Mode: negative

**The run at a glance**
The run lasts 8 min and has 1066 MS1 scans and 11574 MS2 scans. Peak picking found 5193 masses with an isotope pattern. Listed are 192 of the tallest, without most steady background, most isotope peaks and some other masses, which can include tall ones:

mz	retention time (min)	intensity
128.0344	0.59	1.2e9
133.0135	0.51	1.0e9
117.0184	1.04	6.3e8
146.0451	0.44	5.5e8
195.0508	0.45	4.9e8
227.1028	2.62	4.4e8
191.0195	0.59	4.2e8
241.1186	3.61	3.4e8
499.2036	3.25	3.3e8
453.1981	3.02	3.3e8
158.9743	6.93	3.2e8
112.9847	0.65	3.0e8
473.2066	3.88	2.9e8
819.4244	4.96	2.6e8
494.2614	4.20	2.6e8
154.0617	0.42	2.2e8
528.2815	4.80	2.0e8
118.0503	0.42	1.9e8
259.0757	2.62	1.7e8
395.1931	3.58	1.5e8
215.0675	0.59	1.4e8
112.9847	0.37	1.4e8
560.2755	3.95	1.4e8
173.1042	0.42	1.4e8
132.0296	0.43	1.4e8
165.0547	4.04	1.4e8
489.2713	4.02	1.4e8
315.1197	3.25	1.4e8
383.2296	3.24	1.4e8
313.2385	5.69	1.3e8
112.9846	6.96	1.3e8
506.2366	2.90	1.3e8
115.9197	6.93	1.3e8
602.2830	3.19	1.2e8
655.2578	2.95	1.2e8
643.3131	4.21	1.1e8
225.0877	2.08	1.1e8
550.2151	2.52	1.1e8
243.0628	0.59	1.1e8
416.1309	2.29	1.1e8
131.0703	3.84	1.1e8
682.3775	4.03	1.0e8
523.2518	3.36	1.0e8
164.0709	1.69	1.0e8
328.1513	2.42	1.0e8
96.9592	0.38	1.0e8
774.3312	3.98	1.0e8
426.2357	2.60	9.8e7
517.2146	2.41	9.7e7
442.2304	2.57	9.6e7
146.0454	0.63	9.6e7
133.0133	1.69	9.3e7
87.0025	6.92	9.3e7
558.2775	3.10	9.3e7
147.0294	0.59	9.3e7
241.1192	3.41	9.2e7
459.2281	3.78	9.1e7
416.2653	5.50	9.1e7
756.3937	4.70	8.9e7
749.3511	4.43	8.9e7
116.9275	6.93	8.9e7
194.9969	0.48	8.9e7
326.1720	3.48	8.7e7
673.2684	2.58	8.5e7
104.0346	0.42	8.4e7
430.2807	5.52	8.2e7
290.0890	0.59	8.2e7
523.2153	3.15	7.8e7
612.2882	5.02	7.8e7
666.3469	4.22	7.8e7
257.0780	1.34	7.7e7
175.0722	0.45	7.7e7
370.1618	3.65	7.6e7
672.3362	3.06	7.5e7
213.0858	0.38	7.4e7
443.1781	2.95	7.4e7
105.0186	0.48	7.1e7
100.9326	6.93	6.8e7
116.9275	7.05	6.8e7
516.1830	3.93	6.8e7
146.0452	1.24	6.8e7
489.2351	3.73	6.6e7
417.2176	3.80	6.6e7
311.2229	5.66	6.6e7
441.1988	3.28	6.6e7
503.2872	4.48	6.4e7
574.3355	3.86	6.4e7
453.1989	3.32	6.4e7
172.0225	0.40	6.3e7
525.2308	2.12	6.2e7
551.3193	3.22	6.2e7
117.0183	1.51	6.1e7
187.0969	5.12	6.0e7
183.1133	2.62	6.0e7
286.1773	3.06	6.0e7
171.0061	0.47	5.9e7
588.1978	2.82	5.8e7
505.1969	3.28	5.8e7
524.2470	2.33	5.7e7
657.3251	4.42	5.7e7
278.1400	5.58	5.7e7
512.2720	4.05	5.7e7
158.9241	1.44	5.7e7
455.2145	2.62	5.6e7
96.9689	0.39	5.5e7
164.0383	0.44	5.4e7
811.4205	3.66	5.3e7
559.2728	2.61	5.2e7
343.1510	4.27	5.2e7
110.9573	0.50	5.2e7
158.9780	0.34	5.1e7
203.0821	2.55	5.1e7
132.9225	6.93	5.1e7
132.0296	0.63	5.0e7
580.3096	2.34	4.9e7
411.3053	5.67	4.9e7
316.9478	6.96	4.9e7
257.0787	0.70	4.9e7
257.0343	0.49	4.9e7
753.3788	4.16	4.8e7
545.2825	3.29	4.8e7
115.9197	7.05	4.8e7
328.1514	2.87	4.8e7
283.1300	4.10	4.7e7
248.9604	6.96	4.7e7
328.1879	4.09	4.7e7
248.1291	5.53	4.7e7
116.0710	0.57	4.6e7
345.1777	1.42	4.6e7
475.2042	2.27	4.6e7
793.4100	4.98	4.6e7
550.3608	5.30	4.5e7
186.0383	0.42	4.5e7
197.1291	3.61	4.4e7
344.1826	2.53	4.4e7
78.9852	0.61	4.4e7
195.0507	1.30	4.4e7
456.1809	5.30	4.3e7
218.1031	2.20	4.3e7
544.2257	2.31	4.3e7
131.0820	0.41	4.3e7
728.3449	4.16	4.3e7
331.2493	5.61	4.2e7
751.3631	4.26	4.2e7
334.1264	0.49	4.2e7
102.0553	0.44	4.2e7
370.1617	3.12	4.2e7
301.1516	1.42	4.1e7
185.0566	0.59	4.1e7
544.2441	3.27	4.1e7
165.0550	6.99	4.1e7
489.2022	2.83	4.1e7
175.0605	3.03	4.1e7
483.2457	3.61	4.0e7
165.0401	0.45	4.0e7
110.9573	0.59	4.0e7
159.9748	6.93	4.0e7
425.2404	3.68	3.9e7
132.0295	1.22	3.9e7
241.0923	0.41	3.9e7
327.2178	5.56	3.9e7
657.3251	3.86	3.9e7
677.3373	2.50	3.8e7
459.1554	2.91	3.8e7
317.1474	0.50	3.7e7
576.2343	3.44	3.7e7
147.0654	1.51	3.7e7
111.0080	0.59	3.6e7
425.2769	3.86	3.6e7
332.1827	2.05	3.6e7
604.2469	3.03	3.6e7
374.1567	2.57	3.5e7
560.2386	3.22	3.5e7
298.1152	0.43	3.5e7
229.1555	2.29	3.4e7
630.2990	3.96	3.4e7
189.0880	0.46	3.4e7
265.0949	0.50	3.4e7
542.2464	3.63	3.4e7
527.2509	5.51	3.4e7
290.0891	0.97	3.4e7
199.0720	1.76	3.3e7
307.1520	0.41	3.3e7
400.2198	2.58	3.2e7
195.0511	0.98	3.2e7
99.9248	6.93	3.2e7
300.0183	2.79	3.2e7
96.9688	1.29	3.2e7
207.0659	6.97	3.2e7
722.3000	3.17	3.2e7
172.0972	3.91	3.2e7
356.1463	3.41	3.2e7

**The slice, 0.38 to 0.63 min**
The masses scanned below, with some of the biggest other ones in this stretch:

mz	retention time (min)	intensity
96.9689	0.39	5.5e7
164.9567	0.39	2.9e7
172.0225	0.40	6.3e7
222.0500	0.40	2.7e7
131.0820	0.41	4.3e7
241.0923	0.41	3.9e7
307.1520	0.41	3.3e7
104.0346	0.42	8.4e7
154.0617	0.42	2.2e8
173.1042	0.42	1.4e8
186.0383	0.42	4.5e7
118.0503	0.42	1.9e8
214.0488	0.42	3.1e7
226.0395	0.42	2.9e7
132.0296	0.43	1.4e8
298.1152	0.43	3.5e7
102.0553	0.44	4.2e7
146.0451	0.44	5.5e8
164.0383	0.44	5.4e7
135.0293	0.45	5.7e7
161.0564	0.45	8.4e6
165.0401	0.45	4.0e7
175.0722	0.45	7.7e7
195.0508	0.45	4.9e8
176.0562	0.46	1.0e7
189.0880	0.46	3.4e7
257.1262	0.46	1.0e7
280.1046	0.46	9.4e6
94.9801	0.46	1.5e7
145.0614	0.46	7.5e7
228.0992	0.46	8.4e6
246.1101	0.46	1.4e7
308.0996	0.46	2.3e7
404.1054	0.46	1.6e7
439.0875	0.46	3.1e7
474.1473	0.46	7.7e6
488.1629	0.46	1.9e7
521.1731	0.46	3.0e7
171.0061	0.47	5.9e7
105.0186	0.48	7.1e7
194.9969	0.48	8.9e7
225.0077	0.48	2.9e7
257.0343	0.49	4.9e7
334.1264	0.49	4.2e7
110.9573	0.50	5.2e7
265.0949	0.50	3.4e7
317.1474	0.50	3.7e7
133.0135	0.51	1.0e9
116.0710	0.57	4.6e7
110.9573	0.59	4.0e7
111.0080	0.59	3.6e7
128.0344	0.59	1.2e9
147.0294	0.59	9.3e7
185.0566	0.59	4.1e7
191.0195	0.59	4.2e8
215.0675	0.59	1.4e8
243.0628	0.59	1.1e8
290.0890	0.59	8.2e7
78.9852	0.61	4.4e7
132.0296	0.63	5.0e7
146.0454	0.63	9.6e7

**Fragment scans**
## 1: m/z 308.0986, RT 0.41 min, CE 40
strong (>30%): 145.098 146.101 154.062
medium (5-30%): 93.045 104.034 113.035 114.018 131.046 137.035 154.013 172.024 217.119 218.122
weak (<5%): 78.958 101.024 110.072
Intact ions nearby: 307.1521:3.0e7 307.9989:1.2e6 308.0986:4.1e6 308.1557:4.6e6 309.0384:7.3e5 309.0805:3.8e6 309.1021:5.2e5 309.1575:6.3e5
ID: Best ion formula, uncertain: C12H14N5O5-. The spectrum may be mixed.
Chance of each structure for C12H15N5O5 [M-H]-:
NC1CC(=O)N(CC(=O)NC(Cc2cnc[nH]2)C(=O)O)C1=O (in silico) (0.08)
CN1C(=O)CC(C(=O)NC(Cc2cnc[nH]2)C(=O)O)NC1=O (0.08)
none of these (0.84)
Assigned peaks:
93.045: C5H5N2-
101.024: C4H5O3-
104.034: C3H6NO3-
113.035: C4H5N2O2- loss of C8H9N3O3
114.018: C4H4NO3- loss of C8H10N4O2
131.046: C4H7N2O3- loss of C8H7N3O2
137.035: C6H5N2O2- loss of C6H9N3O3
154.013: C6H4NO4- loss of C6H10N4O
154.062: C6H8N3O2- loss of C6H6N2O3

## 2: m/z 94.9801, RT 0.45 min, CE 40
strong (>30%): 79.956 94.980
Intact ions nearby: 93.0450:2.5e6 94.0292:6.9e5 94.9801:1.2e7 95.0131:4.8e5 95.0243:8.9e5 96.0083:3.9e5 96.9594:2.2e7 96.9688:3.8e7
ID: [M-H]- of CH4O3S; best candidate, uncertain: Methanesulfonic acid, CS(=O)(=O)O.
Chance of each structure for CH4O3S [M-H]-:
Methanesulfonic acid, CS(=O)(=O)O (0.60)
none of these (0.40)

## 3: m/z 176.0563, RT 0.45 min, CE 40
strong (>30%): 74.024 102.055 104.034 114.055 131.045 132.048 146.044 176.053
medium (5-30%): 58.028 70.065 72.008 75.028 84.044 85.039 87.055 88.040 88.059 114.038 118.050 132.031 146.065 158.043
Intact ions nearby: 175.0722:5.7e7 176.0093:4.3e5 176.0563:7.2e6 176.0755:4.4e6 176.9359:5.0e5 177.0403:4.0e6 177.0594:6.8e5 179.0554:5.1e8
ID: Composition C6H10NO5-; not identified further.
Assigned peaks:
58.028: C2H4NO- loss of C4H6O4
70.065: C4H8N- loss of C2H2O5
72.008: C2H2NO2- loss of C4H8O3
74.024: C2H4NO2- loss of C4H6O3
84.044: C4H6NO- loss of C2H4O4
88.040: C3H6NO2- loss of C3H4O3
102.055: C4H8NO2- loss of C2H2O3
104.034: C3H6NO3- loss of C3H4O2
114.055: C5H8NO2- loss of CH2O3
118.050: C4H8NO3- loss of C2H2O2
146.044: C5H8NO4- loss of CH2O
176.053: C6H10NO5- (precursor)

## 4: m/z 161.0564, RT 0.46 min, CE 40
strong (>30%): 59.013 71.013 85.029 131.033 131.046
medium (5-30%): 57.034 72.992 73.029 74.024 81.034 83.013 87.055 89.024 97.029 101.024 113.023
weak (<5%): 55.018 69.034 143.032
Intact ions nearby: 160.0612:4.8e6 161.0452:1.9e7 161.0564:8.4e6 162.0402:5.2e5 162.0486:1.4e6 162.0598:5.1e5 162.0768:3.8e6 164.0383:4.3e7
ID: Likely formula C5H10N2O4 ([M-H]-, ion C5H9N2O4-).
Assigned peaks:
57.034: C3H5O- loss of C2H4N2O3
59.013: C2H3O2- loss of C3H6N2O2
69.034: C4H5O- loss of CH4N2O3
71.013: C3H3O2- loss of C2H6N2O2
72.992: C2HO3- loss of C3H8N2O
73.029: C3H5O2- loss of C2H4N2O2
74.024: C2H4NO2- loss of C3H5NO2
83.013: C4H3O2- loss of CH6N2O2
85.029: C4H5O2- loss of CH4N2O2
87.055: C3H7N2O- loss of C2H2O3
89.024: C3H5O3- loss of C2H4N2O
101.024: C4H5O3- loss of CH4N2O
131.046: C4H7N2O3- loss of CH2O

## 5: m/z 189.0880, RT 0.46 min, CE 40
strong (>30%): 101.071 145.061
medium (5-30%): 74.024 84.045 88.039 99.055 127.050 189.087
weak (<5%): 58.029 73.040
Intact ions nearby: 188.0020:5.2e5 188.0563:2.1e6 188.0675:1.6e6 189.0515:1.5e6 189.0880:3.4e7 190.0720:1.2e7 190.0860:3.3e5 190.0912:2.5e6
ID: Composition C7H13N2O4-; not identified further.
Assigned peaks:
58.029: C2H4NO- loss of C5H9NO3
73.040: C2H5N2O- loss of C5H8O3
74.024: C2H4NO2- loss of C5H9NO2
84.045: C4H6NO- loss of C3H7NO3
88.039: C3H6NO2- loss of C4H7NO2
99.055: C4H7N2O- loss of C3H6O3
101.071: C4H9N2O- loss of C3H4O3
127.050: C5H7N2O2- loss of C2H6O2
145.061: C5H9N2O3- loss of C2H4O
189.087: C7H13N2O4- (precursor)

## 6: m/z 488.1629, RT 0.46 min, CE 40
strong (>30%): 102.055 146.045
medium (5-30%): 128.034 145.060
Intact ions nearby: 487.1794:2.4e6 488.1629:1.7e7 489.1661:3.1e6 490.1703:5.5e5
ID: Small ions: 128.034 C5H6NO3-, 102.055 C4H8NO2-. Formula: undetermined. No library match.

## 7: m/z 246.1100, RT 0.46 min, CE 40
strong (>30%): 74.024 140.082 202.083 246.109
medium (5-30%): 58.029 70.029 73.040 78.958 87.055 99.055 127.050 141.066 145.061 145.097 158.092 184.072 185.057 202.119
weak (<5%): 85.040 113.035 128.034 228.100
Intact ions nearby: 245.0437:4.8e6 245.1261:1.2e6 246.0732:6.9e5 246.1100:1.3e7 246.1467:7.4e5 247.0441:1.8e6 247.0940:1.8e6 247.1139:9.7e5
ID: Composition C9H16N3O5-; not identified further.
Assigned peaks:
58.029: C2H4NO- loss of C7H12N2O4
70.029: C3H4NO- loss of C6H12N2O4
73.040: C2H5N2O- loss of C7H11NO4
74.024: C2H4NO2- loss of C7H12N2O3
85.040: C3H5N2O- loss of C6H11NO4
87.055: C3H7N2O- loss of C6H9NO4
99.055: C4H7N2O- loss of C5H9NO4
113.035: C4H5N2O2- loss of C5H11NO3
127.050: C5H7N2O2- loss of C4H9NO3
128.034: C5H6NO3- loss of C4H10N2O2
140.082: C6H10N3O- loss of C3H6O4
141.066: C6H9N2O2- loss of C3H7NO3
145.061: C5H9N2O3- loss of C4H7NO2
145.097: C6H13N2O2- loss of C3H3NO3
158.092: C6H12N3O2- loss of C3H4O3
185.057: C7H9N2O4- loss of C2H7NO
202.119: C8H16N3O3- loss of CO2
246.109: C9H16N3O5- (precursor)

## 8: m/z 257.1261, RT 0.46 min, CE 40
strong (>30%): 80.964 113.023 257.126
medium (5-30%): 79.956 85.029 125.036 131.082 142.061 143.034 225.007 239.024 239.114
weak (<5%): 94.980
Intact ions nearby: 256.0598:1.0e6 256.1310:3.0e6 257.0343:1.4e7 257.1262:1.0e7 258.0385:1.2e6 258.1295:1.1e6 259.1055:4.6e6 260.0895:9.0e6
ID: Composition C10H17N4O4-; not identified further. This ion alone may not settle the call. The spectrum may be mixed.

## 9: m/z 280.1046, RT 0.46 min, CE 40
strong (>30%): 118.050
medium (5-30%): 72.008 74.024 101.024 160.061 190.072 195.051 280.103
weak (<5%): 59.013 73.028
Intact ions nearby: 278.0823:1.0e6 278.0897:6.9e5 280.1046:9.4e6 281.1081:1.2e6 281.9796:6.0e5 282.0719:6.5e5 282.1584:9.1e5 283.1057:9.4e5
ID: Composition C10H18NO8-; not identified further. This ion alone may not settle the call.
Assigned peaks:
72.008: C2H2NO2-
74.024: C2H4NO2-
101.024: C4H5O3- loss of C6H13NO5
118.050: C4H8NO3- loss of C6H10O5
160.061: C6H10NO4- loss of C4H8O4
190.072: C7H12NO5- loss of C3H6O3
195.051: C6H11O7- loss of C4H7NO
280.103: C10H18NO8- (precursor)

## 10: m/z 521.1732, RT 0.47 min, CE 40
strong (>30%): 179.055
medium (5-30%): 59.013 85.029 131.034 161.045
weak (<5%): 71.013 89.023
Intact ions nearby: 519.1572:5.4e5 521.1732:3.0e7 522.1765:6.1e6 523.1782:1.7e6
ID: Best ion formula, uncertain: C18H33O17-.
Assigned peaks:
59.013: C2H3O2-
85.029: C4H5O2-
89.023: C3H5O3-
131.034: C5H7O4-
161.045: C6H9O5-
179.055: C6H11O6-

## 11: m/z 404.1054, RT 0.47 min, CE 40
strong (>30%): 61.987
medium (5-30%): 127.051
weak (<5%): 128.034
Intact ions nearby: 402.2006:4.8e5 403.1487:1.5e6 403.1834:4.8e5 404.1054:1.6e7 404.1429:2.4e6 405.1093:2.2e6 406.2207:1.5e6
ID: Formula: undetermined. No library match.

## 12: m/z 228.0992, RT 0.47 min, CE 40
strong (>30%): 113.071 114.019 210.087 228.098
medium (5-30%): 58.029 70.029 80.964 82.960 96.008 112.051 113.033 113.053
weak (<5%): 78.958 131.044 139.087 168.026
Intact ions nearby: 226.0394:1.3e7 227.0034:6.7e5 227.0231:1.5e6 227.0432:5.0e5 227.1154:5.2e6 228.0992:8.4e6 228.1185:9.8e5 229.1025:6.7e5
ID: Composition C9H14N3O4-; not identified further.
Assigned peaks:
58.029: C2H4NO- loss of C7H10N2O3
70.029: C3H4NO- loss of C6H10N2O3
96.008: C4H2NO2- loss of C5H12N2O2
112.051: C4H6N3O- loss of C5H8O3
113.033: C4H5N2O2- loss of C5H9NO2
113.071: C5H9N2O- loss of C4H5NO3
114.019: C4H4NO3- loss of C5H10N2O
139.087: C7H11N2O- loss of C2H3NO3
210.087: C9H12N3O3- loss of H2O
228.098: C9H14N3O4- (precursor)

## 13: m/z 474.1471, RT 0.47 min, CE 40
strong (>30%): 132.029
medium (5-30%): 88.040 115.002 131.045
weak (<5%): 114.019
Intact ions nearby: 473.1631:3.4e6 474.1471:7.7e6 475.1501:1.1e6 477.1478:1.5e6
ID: Small ions: 115.002 C4H3O4-, 88.040 C3H6NO2-. Formula: undetermined. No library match.

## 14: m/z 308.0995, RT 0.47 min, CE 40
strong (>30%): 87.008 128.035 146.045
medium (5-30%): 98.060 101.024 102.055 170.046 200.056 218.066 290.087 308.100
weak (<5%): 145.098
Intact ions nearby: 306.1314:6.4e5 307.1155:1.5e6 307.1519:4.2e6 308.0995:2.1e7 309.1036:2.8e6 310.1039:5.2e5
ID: [M-H]- of C11H19NO9; best candidate, uncertain: N-acetylneuraminate, CC(=O)NC1C(O)CC(O)(C(=O)O)OC1C(O)C(O)CO. Class: Organooxygen compounds.
Chance of each structure for C11H19NO9 [M-H]-:
N-acetylneuraminate, CC(=O)NC1C(O)CC(O)(C(=O)O)OC1C(O)C(O)CO (0.51)
Aceneuramic acid, CC(=O)NC(C(O)CC(=O)C(=O)O)C(O)C(O)C(O)CO (0.15)
3-acetyl-5-amino-4,6,7,8,9-pentahydroxy-2-oxononanoic acid, CC(=O)C(C(=O)C(=O)O)C(O)C(N)C(O)C(O)C(O)CO (0.09)
NC(CCC(=O)O)C(=O)OC(C=O)C(O)C(O)C(O)CO (0.06)
none of these (0.19)
Assigned peaks:
87.008: C3H3O3-
98.060: C5H8NO-
101.024: C4H5O3-
102.055: C4H8NO2-
128.035: C5H6NO3- loss of C6H12O6
146.045: C5H8NO4- loss of C6H10O5
170.046: C7H8NO4- loss of C4H10O5
200.056: C8H10NO5- loss of C3H8O4
218.066: C8H12NO6- loss of C3H6O3
290.087: C11H16NO8- loss of H2O

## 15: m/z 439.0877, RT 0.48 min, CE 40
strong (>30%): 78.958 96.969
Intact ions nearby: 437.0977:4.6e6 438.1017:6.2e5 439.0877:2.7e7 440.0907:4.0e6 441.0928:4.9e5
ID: Best ion formula, uncertain: C12H24O15P-.
Assigned peaks:
78.958: O3P-
96.969: H2O4P-

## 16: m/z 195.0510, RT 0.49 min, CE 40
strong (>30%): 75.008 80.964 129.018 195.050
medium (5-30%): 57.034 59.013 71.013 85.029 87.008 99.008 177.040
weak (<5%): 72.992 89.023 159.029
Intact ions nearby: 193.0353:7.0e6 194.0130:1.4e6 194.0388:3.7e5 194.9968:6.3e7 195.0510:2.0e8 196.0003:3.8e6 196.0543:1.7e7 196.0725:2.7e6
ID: Tentative: Gluconic acid (C6H12O7, [M-H]-), C(O)(C(O)C(=O)O)C(O)C(O)CO, or a close isomer.
Assigned peaks:
57.034: C3H5O- loss of C3H6O6
59.013: C2H3O2- loss of C4H8O5
71.013: C3H3O2- loss of C3H8O5
72.992: C2HO3- loss of C4H10O4
75.008: C2H3O3- loss of C4H8O4
85.029: C4H5O2- loss of C2H6O5
87.008: C3H3O3- loss of C3H8O4
89.023: C3H5O3- loss of C3H6O4
99.008: C4H3O3-
129.018: C5H5O4-
159.029: C6H7O5- loss of 2 H2O
177.040: C6H9O6- loss of H2O
195.050: C6H11O7- (precursor)

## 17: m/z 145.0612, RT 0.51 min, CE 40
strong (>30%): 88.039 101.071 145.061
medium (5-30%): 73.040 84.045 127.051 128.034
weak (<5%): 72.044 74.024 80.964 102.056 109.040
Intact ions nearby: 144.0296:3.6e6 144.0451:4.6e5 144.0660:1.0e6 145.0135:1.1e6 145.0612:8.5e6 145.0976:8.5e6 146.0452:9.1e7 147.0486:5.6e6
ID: Composition C5H9N2O3-; not identified further. May be an in-source fragment.
Assigned peaks:
72.044: C3H6NO- loss of C2H3NO2
73.040: C2H5N2O- loss of C3H4O2
74.024: C2H4NO2- loss of C3H5NO
84.045: C4H6NO- loss of CH3NO2
88.039: C3H6NO2- loss of C2H3NO
101.071: C4H9N2O- loss of CO2
127.051: C5H7N2O2- loss of H2O
128.034: C5H6NO3- loss of NH3
145.061: C5H9N2O3- (precursor)

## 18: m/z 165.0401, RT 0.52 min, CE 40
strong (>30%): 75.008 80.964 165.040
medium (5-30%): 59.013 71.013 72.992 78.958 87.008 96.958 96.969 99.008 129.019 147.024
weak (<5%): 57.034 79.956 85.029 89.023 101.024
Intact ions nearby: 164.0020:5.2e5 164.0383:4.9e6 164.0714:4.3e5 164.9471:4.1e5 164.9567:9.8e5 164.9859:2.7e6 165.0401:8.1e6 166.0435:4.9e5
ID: Composition C5H9O6-; not identified further.
Assigned peaks:
57.034: C3H5O- loss of C2H4O5
59.013: C2H3O2- loss of C3H6O4
71.013: C3H3O2- loss of C2H6O4
72.992: C2HO3- loss of C3H8O3
75.008: C2H3O3- loss of C3H6O3
85.029: C4H5O2- loss of CH4O4
87.008: C3H3O3- loss of C2H6O3
99.008: C4H3O3-
101.024: C4H5O3- loss of CH2O2 + H2O
129.019: C5H5O4- loss of 2 H2O
165.040: C5H9O6- (precursor)

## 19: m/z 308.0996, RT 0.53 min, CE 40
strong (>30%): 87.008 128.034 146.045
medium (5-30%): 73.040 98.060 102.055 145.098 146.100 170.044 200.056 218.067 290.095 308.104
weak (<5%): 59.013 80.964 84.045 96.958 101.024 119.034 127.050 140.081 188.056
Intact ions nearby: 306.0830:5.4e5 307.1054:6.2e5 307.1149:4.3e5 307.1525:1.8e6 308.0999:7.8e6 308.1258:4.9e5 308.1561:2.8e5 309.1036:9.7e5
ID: Composition C11H18NO9-; not identified further. Class: Organooxygen compounds.
Assigned peaks:
87.008: C3H3O3-
98.060: C5H8NO-
101.024: C4H5O3-
102.055: C4H8NO2-
119.034: C4H7O4- loss of C7H11NO5
128.034: C5H6NO3- loss of C6H12O6
146.045: C5H8NO4- loss of C6H10O5
170.044: C7H8NO4- loss of C4H10O5
200.056: C8H10NO5- loss of C3H8O4
218.067: C8H12NO6- loss of C3H6O3

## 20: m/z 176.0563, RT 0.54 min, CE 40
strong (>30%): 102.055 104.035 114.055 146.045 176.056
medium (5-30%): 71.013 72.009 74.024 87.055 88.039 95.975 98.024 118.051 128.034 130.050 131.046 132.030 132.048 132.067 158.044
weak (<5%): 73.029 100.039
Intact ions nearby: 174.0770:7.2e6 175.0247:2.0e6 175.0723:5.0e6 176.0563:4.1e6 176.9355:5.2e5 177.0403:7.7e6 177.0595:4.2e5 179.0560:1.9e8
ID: Composition C6H10NO5-; not identified further. Class: Carboxylic acids and derivatives.
Assigned peaks:
71.013: C3H3O2- loss of C3H7NO3
72.009: C2H2NO2- loss of C4H8O3
73.029: C3H5O2- loss of C3H5NO3
74.024: C2H4NO2- loss of C4H6O3
88.039: C3H6NO2- loss of C3H4O3
98.024: C4H4NO2- loss of C2H6O3
100.039: C4H6NO2- loss of C2H4O3
102.055: C4H8NO2- loss of C2H2O3
104.035: C3H6NO3- loss of C3H4O2
114.055: C5H8NO2- loss of CH2O3
118.051: C4H8NO3- loss of C2H2O2
128.034: C5H6NO3- loss of CH4O2
130.050: C5H8NO3- loss of CH2O2
132.030: C4H6NO4- loss of C2H4O
132.067: C5H10NO3- loss of CO2
146.045: C5H8NO4- loss of CH2O
158.044: C6H8NO4- loss of H2O
176.056: C6H10NO5- (precursor)

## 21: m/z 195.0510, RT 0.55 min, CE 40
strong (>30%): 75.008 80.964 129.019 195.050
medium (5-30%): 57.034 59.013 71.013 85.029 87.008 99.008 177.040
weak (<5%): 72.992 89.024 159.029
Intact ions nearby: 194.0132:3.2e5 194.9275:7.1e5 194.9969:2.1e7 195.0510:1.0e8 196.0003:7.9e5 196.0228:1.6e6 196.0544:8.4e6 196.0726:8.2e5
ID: C6H12O7, [M-H]-: Gluconic acid or an isomer (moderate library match). C(O)(C(O)C(=O)O)C(O)C(O)CO.
Assigned peaks:
57.034: C3H5O- loss of C3H6O6
59.013: C2H3O2- loss of C4H8O5
71.013: C3H3O2- loss of C3H8O5
72.992: C2HO3- loss of C4H10O4
75.008: C2H3O3- loss of C4H8O4
85.029: C4H5O2- loss of C2H6O5
87.008: C3H3O3- loss of C3H8O4
89.024: C3H5O3- loss of C3H6O4
99.008: C4H3O3-
129.019: C5H5O4-
159.029: C6H7O5- loss of 2 H2O
177.040: C6H9O6- loss of H2O
195.050: C6H11O7- (precursor)

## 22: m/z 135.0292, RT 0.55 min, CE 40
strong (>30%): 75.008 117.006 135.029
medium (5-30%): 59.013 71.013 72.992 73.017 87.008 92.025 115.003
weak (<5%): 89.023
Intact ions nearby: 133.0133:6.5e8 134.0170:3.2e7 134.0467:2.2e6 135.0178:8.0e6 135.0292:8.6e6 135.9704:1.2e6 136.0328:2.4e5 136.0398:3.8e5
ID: Composition C4H7O5-; not identified further.
Assigned peaks:
59.013: C2H3O2- loss of C2H4O3
71.013: C3H3O2- loss of CH2O2 + H2O
72.992: C2HO3- loss of C2H6O2
75.008: C2H3O3- loss of C2H4O2
87.008: C3H3O3- loss of CH4O2
135.029: C4H7O5- (precursor)

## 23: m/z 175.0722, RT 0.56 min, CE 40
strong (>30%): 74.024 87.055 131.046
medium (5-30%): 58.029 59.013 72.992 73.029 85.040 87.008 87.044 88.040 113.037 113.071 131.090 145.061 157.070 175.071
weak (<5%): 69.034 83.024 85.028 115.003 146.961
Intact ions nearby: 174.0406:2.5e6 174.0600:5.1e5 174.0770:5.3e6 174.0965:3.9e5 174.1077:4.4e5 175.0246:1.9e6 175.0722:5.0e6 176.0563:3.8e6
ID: Likely formula C6H12N2O4 ([M-H]-, ion C6H11N2O4-).
Chance of each structure for C6H12N2O4 [M-H]-:
H-Thr-Gly-OH, CC(O)C(N)C(=O)NCC(=O)O (0.49)
Glycyl-dl-threonine, CC(O)C(NC(=O)CN)C(=O)O (0.23)
none of these (0.28)
Assigned peaks:
58.029: C2H4NO- loss of C4H7NO3
59.013: C2H3O2- loss of C4H8N2O2
69.034: C4H5O- loss of C2H6N2O3
72.992: C2HO3- loss of C4H10N2O
73.029: C3H5O2- loss of C3H6N2O2
74.024: C2H4NO2- loss of C4H7NO2
83.024: C3H3N2O- loss of C3H8O3
85.028: C4H5O2- loss of C2H6N2O2
85.040: C3H5N2O- loss of C3H6O3
87.008: C3H3O3- loss of C3H8N2O
87.044: C4H7O2- loss of C2H4N2O2
87.055: C3H7N2O- loss of C3H4O3
88.040: C3H6NO2- loss of C3H5NO2
113.071: C5H9N2O- loss of CH2O3
115.003: C4H3O4- loss of C2H8N2
131.046: C4H7N2O3- loss of C2H4O
145.061: C5H9N2O3- loss of CH2O
175.071: C6H11N2O4- (precursor)

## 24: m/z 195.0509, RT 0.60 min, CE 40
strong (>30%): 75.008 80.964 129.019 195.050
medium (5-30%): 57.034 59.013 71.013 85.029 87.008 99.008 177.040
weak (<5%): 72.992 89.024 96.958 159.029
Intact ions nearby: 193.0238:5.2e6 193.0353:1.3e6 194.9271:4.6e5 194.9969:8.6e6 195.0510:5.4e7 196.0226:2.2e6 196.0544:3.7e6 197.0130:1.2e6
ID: Level 3: C6H12O7 | [M-H]- | Gluconic acid or isomer | O=C(O)C(O)C(O)C(O)C(O)CO Isomers are not excluded.
Assigned peaks:
57.034: C3H5O- loss of C3H6O6
59.013: C2H3O2- loss of C4H8O5
71.013: C3H3O2- loss of C3H8O5
72.992: C2HO3- loss of C4H10O4
75.008: C2H3O3- loss of C4H8O4
85.029: C4H5O2- loss of C2H6O5
87.008: C3H3O3- loss of C3H8O4
89.024: C3H5O3- loss of C3H6O4
99.008: C4H3O3-
129.019: C5H5O4-
159.029: C6H7O5- loss of 2 H2O
177.040: C6H9O6- loss of H2O
195.050: C6H11O7- (precursor)

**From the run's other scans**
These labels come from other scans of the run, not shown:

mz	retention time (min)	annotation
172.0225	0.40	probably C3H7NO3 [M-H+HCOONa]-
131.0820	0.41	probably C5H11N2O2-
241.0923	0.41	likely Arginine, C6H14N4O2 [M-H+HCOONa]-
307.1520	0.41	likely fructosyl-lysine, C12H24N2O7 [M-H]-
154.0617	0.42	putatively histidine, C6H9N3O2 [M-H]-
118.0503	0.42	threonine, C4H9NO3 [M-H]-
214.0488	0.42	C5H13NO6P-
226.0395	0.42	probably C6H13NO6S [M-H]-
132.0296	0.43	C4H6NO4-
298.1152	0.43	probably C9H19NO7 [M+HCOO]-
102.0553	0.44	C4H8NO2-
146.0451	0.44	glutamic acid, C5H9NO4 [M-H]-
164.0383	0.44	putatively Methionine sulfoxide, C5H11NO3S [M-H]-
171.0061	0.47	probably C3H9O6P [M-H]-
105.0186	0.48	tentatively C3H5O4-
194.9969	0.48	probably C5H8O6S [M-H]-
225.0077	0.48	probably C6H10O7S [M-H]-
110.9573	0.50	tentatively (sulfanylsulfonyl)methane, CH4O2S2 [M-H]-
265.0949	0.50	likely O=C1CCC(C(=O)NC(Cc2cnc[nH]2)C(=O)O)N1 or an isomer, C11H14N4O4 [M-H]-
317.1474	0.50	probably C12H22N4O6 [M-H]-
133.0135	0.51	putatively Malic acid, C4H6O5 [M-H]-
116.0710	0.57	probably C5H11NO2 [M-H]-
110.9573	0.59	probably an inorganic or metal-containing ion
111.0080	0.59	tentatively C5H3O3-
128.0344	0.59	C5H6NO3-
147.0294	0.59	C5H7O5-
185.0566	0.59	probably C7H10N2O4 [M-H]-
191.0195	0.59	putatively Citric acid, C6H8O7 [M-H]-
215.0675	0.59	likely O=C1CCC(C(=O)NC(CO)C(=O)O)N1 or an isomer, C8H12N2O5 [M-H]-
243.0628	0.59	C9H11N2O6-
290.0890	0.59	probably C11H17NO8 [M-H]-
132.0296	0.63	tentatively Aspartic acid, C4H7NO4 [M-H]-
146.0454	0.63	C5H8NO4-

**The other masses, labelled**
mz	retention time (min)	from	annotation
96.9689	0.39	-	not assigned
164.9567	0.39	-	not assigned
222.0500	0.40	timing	probably [M-H+HCOONa]- of the molecule that gives 154.0617 (putatively histidine)
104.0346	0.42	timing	probably [M-H]- of the molecule that gives 172.0225 (C3H7NO3)
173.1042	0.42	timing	probably [M-H]- of the molecule that gives 241.0923 (likely Arginine)
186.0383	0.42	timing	probably [M-H+HCOONa]- of the molecule that gives 118.0503 (threonine)
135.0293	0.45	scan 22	C4H7O5-
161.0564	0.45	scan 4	probably C5H10N2O4 [M-H]-
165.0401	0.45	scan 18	C5H9O6-
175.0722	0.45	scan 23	probably C6H12N2O4 [M-H]-
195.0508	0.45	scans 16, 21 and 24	tentatively Gluconic acid or an isomer, C6H12O7 [M-H]-
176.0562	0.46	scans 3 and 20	C6H10NO5-
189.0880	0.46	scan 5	C7H13N2O4-
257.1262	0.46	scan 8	probably C10H17N4O4- (the spectrum may be mixed)
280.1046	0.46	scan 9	probably C10H18NO8-
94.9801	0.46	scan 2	tentatively Methanesulfonic acid, CH4O3S [M-H]-, usually a lab contaminant
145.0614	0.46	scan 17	C5H9N2O3-
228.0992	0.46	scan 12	C9H14N3O4-
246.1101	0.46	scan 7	C9H16N3O5-
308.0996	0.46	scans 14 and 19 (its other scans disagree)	tentatively N-acetylneuraminate, C11H19NO9 [M-H]-
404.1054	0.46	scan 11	not assigned
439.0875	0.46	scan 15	tentatively C12H24O15P-
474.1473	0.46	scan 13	not assigned
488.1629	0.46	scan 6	not assigned
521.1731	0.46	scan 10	tentatively C18H33O17-
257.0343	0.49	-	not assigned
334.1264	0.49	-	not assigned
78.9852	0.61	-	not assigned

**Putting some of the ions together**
- At 0.40 min, 2 masses probably come from one molecule, C3H7NO3: 172.0225 [M-H+HCOONa]- and 104.0346 [M-H]-.
- At 0.41 min, 2 masses probably come from one molecule, likely Arginine (C6H14N4O2): 241.0923 [M-H+HCOONa]- and 173.1042 [M-H]-.
- At 0.42 min, 2 masses probably come from one molecule, putatively histidine (C6H9N3O2): 154.0617 [M-H]- and 222.0500 [M-H+HCOONa]-.
- At 0.42 min, 2 masses probably come from one molecule, threonine (C4H9NO3): 118.0503 [M-H]- and 186.0383 [M-H+HCOONa]-.